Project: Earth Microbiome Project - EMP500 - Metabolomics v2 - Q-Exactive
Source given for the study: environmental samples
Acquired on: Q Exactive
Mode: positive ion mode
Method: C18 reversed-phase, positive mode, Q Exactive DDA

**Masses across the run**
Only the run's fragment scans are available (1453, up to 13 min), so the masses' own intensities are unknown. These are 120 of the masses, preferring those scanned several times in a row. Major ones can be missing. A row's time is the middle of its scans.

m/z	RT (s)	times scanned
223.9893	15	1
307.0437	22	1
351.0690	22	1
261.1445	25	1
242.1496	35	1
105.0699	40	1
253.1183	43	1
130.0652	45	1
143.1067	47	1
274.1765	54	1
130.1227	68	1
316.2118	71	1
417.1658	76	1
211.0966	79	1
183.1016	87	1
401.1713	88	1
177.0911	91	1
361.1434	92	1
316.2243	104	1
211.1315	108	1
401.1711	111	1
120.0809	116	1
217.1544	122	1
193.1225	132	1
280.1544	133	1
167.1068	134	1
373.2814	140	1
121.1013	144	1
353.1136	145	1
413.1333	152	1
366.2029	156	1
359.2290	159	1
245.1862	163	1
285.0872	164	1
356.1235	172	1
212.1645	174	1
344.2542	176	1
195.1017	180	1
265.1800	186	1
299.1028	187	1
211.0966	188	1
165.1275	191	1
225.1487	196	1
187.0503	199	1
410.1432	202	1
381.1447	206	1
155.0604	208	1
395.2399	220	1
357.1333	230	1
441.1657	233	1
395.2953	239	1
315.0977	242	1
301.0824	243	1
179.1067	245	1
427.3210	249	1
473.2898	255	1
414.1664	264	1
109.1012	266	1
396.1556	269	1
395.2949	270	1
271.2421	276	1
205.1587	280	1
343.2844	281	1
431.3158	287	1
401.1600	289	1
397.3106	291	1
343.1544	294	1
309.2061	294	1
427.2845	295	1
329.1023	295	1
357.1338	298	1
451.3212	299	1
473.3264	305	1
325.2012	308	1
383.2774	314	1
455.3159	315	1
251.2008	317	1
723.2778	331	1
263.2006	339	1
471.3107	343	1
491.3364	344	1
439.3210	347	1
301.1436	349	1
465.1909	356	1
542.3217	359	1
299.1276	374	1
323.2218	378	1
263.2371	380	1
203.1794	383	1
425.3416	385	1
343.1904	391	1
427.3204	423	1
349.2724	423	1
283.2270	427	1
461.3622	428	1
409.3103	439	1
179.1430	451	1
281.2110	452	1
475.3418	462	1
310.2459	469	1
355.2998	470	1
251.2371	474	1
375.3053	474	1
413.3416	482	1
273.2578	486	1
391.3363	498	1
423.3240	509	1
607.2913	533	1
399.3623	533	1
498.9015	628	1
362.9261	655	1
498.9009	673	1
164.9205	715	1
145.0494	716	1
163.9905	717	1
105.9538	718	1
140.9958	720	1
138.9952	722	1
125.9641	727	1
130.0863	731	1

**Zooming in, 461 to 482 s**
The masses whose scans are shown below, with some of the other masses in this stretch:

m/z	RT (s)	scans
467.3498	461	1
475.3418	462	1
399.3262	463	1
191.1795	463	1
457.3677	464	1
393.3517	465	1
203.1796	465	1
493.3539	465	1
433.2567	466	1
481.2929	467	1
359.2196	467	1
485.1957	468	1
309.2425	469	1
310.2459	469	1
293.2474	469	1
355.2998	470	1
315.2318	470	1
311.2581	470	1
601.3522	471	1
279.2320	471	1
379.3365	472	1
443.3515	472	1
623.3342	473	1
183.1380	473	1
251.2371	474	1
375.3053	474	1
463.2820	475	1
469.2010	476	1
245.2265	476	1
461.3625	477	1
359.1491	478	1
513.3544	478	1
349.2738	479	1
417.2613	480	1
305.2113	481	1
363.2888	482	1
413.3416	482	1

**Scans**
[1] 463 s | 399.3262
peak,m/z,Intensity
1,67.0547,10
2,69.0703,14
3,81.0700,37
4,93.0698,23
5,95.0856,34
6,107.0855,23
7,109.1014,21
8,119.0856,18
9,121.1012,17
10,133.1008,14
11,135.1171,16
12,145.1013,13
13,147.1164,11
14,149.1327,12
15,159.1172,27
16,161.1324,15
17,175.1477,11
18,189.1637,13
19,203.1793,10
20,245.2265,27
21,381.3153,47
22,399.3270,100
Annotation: The ion is C27H43O2+.
Candidates for C27H42O2 [M+H]+, with the chance of each:
0.38 CC(CCCC(C)(C)O)C1CCC2C3CC=C4CC(=O)C=CC4(C)C3CCC12C
0.04 CC(C)CC=CC(C)C1CCC2C3CCC4CC(=O)C=CC4(C)C3(O)CCC12C
0.58 not listed

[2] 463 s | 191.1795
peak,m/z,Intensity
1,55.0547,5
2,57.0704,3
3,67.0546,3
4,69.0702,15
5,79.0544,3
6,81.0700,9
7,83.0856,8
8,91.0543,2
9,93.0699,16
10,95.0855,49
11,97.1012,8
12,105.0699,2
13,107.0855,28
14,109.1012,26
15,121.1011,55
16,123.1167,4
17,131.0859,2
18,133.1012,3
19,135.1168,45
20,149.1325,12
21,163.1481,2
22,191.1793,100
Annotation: The ion is C14H23+.

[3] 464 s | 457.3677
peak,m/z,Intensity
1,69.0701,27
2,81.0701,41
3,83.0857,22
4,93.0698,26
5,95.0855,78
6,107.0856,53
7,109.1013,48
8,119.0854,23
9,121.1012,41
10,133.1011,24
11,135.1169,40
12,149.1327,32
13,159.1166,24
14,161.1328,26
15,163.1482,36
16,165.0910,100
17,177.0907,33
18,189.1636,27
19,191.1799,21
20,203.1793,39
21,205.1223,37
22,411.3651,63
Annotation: C30H49O3+; most likely C30H48O3 as [M+H]+. No structure assigned.

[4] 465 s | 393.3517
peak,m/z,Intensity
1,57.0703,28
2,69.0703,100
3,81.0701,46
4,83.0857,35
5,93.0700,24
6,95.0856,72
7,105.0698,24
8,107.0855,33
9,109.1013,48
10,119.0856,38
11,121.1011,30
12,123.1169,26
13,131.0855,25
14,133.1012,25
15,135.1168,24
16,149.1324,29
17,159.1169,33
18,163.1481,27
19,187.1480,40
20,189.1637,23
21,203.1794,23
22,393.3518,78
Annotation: Ion formula probably C29H45+.

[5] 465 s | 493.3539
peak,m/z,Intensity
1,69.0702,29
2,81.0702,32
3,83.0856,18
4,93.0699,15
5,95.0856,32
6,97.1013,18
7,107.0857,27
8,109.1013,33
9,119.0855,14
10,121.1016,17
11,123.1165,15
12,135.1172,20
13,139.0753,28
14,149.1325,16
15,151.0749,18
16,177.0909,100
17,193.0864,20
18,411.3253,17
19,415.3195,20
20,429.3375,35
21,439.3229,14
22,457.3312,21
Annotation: The ion is C29H49O6+.

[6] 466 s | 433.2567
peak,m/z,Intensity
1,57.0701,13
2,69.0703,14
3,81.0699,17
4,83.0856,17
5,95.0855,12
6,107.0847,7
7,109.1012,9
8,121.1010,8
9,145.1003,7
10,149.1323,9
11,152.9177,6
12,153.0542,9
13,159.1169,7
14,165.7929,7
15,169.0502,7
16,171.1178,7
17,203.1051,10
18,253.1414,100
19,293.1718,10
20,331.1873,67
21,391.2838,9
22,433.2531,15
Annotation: C23H38NaO6+; most likely C23H38O6 as [M+Na]+. No structure assigned.
Candidates for C23H38O6 [M+Na]+, with the chance of each:
0.13 CCC(C)C(=O)OC1CCCC2C=CC(C)C(CCC(O)CC(O)CC(=O)O)C21
0.07 CC(C)(C)C(=O)OCC1(CO)CC(=CCCCCCCCCCCC=O)C(=O)O1
0.80 not listed

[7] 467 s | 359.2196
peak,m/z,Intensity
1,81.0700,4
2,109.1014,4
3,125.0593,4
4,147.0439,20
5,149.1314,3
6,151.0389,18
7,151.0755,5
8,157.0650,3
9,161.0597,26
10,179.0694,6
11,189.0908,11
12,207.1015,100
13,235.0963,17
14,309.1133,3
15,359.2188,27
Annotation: Ion formula probably C20H32NaO4+.

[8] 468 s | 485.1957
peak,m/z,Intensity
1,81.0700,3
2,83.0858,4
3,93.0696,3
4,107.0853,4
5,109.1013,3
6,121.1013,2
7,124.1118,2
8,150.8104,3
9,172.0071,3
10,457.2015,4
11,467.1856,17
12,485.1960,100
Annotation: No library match. No formula scored well. Losses from the precursor: H2O to 467.1856, CO to 457.2015. Low-mass fragments fit 109.1013 C8H13+, 107.0853 C8H11+, 93.0696 C7H9+, 83.0858 C6H11+, 81.0700 C6H9+.

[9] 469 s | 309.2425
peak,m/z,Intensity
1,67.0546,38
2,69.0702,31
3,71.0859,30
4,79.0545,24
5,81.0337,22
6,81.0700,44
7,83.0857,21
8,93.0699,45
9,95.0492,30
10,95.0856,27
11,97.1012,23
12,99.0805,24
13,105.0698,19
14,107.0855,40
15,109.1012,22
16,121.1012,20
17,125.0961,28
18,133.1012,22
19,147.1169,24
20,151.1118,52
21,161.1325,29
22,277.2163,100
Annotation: Likely the lipid FA 18:3;O methyl ester (C19H32O3, [M+H]+).

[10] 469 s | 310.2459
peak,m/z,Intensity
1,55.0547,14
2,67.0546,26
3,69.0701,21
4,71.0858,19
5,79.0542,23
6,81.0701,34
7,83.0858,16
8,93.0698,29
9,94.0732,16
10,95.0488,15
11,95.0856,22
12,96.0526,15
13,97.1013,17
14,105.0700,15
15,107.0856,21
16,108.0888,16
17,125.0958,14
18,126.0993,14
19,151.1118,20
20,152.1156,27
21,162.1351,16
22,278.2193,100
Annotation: The ion is C19H33O3+. The selected precursor is its M+1 isotope peak.

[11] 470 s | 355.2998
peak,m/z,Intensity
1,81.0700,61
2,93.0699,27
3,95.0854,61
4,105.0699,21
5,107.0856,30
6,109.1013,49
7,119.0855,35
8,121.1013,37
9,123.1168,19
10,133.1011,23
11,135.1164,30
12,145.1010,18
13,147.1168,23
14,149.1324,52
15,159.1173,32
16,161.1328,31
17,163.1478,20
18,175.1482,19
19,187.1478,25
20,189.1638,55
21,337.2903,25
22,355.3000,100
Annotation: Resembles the [M+H-H2O]+ spectrum of 24(S)-hydroxycholesterol (CC(C)C(O)CCC(C)C1CCC2C3CC=C4CC(O)CCC4(C)C3CCC12C, m/z 385.3465); the precursor differs by -C2H6. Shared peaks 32, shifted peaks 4. That gives C25H39O+. Treat the relationship as a lead only.

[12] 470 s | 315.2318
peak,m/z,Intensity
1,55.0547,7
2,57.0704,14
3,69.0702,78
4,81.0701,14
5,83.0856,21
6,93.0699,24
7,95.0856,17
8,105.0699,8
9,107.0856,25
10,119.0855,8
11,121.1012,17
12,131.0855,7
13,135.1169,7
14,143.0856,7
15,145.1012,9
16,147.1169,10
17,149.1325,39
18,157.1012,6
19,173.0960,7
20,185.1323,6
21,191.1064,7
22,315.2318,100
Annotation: The ion is C21H31O2+.

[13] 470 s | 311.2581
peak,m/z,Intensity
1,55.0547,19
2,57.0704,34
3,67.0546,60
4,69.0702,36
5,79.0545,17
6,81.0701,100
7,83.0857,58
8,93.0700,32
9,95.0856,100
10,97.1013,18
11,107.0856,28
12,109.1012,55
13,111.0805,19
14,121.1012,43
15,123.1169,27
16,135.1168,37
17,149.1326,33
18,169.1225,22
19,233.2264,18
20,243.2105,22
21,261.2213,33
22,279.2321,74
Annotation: The ion is C19H35O3+.

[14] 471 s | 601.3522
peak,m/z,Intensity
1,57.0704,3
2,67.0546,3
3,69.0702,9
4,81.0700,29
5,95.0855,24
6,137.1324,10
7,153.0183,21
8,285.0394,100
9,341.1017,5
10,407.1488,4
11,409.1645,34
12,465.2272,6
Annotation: C38H49O6+; most likely C38H48O6 as [M+H]+. No structure assigned.

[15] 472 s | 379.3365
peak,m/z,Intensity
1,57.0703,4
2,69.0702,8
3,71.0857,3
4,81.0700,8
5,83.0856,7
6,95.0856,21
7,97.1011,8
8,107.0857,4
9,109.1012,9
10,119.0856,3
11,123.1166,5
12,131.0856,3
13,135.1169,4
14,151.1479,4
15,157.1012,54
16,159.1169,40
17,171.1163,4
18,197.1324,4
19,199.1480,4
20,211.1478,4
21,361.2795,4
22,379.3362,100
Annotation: The ion is C28H43+.
Candidates, with the chance of each:
0.11 Cc1c2c(cc3c1CCC1(C)C3CCC1C(C)CCC(C)C(C)C)CC(O)CC2 as [M+H-H2O]+
0.05 CC(C)C(C)CCC(C)C1CCC2C3=C(CCC21C)C1(C)CCC(O)CC1=CC3O as [M+H-2H2O]+ (in silico)
0.84 not listed

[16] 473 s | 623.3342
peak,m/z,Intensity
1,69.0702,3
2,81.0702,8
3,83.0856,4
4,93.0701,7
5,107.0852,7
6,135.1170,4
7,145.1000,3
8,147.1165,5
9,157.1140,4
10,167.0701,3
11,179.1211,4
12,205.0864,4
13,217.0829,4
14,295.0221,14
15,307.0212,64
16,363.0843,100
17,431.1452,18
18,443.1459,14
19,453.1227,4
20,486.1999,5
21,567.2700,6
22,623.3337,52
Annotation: Appears at about the same time as scan 14, and together they fit one molecule, C38H48O6, as [M+H]+ there and [M+Na]+ here. So this ion is probably C38H48NaO6+.
Candidates for C38H48O6 [M+Na]+, with the chance of each:
0.15 CC(C)=CCCC1(C)C(CC=C(C)C)CC2(CC=C(C)C)C(=O)c3c(oc4c(O)c(O)ccc4c3=O)C1(CC=C(C)C)C2=O
0.09 C=C(C)C(CC=C(C)C)CC12CC(CC=C(C)C)C(C)(C)C(CC=C(C)C)(C1=O)c1oc3cc(O)c(O)cc3c(=O)c1C2=O
0.76 not listed

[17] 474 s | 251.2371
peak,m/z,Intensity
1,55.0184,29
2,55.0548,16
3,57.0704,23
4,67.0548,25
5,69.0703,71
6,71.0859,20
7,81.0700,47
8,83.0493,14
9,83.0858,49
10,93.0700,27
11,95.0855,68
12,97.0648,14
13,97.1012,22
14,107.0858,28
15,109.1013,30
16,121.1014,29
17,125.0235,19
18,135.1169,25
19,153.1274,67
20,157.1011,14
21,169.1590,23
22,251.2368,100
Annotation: C17H31O+; most likely C17H30O as [M+H]+. No structure assigned. Class: Organooxygen compounds.
Candidates for C17H30O [M+H]+, with the chance of each:
0.11 CCCCCCCCC(=O)C=CC1CCCCC1 (in silico)
0.89 not listed

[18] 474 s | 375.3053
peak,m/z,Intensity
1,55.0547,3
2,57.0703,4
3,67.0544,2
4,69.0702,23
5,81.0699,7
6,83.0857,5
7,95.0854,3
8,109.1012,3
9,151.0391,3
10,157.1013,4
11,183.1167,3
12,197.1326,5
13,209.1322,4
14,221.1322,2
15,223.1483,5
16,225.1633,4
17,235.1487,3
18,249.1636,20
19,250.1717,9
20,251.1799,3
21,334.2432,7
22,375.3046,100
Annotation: The ion is C28H39+.

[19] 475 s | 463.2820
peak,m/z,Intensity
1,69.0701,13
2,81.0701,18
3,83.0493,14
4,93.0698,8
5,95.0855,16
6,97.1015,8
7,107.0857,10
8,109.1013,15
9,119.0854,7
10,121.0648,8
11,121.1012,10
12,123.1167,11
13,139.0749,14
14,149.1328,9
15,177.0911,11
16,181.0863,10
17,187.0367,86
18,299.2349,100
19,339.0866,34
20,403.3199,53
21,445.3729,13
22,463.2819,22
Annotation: Ion formula probably C28H40NaO4+. This ion alone may not settle the call.

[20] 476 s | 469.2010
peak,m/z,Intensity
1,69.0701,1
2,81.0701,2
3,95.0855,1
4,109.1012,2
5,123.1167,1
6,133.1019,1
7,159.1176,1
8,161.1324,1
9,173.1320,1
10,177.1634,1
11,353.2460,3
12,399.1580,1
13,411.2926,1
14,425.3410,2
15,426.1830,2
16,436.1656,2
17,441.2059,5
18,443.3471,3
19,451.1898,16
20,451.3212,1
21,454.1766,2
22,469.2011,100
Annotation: Ion formula probably C30H29O5+.

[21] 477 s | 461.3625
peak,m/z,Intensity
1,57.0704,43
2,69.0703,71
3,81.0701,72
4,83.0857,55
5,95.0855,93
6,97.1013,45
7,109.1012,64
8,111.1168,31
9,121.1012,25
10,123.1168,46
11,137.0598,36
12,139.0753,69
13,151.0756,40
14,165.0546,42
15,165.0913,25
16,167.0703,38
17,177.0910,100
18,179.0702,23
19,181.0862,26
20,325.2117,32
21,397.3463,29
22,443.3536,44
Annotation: The ion is C29H49O4+. Class: Prenol lipids.

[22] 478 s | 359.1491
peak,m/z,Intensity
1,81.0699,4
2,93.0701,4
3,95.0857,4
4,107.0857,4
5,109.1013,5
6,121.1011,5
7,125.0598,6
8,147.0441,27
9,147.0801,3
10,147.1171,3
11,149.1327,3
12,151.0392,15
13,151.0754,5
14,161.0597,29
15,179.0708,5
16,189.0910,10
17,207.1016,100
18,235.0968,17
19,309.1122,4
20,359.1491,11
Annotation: [M+H]+ of C20H22O6; a weak lead is COc1cc(C(=O)C(C)C(C)C(=O)c2ccc(O)c(OC)c2)ccc1O or something close to it.
Candidates for C20H22O6 [M+H]+, with the chance of each:
0.30 COc1cc(C(=O)C(C)C(C)C(=O)c2ccc(O)c(OC)c2)ccc1O
0.03 COc1cc(C(=O)C2COC(c3ccc(O)c(OC)c3)C2C)ccc1O
0.67 not listed

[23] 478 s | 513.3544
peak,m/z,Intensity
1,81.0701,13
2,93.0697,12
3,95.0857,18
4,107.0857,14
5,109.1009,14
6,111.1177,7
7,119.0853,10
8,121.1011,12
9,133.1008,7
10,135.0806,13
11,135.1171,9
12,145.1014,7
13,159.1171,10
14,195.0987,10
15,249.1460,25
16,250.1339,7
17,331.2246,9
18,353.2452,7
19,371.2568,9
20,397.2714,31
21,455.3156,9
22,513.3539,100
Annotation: Ion formula probably C30H50NaO5+.

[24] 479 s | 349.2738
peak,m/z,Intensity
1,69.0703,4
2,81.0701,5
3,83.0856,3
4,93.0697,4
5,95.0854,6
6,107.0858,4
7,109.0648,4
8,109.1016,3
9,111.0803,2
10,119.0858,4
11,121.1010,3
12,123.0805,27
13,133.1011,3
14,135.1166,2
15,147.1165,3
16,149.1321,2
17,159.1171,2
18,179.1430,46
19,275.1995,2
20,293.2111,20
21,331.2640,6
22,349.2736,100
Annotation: C22H37O3+; most likely C22H36O3 as [M+H]+. No structure assigned.
Candidates for C22H36O3 [M+H]+, with the chance of each:
0.38 12,15-Epoxy-13,14-dimethyleicosa-10,12,14-trienoic acid, CCCCCc1oc(C=CCCCCCCCCC(=O)O)c(C)c1C
0.62 not listed

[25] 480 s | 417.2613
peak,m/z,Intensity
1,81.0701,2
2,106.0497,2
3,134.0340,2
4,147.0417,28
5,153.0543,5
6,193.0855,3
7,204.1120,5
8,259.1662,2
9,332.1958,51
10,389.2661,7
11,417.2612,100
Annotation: Ion formula probably C23H38NaO5+. This scan alone may not settle the call.

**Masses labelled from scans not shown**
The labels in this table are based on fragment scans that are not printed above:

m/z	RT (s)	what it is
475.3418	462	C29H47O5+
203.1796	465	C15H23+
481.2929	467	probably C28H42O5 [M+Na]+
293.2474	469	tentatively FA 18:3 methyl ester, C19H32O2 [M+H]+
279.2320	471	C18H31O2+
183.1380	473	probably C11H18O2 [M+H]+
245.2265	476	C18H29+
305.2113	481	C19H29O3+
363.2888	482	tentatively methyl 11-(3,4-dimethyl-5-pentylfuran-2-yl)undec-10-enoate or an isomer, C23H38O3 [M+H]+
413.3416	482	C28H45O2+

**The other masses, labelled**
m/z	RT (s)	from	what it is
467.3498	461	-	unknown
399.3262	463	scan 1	C27H43O2+
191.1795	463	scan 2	C14H23+
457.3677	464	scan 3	probably C30H48O3 [M+H]+
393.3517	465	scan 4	tentatively C29H45+
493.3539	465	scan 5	C29H49O6+
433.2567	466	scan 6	probably C23H38O6 [M+Na]+
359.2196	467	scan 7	tentatively C20H32NaO4+
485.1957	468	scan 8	unknown
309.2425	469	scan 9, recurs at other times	likely FA 18:3;O methyl ester, C19H32O3 [M+H]+ (perhaps background, or a peak's tail)
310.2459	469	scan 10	perhaps an isotope peak of C19H33O3+
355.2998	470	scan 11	C25H39O+
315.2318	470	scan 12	C21H31O2+
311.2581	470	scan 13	C19H35O3+
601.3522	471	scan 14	probably C38H48O6 [M+H]+
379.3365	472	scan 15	C28H43+
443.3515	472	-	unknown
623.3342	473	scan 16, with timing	probably [M+Na]+ of the molecule that gives 601.3522 (C38H48O6)
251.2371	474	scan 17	probably C17H30O [M+H]+
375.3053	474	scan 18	C28H39+
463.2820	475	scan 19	tentatively C28H40NaO4+
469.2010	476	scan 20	tentatively C30H29O5+
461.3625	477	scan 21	C29H49O4+
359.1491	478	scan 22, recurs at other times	tentatively COc1cc(C(=O)C(C)C(C)C(=O)c2ccc(O)c(OC)c2)ccc1O or an isomer, C20H22O6 [M+H]+ (perhaps background, or a peak's tail)
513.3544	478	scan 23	tentatively C30H50NaO5+
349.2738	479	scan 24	probably C22H36O3 [M+H]+
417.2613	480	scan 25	tentatively C23H38NaO5+

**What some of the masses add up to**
- At 471 s, 2 masses probably come from one molecule, C38H48O6: 601.3522 [M+H]+ and 623.3342 [M+Na]+.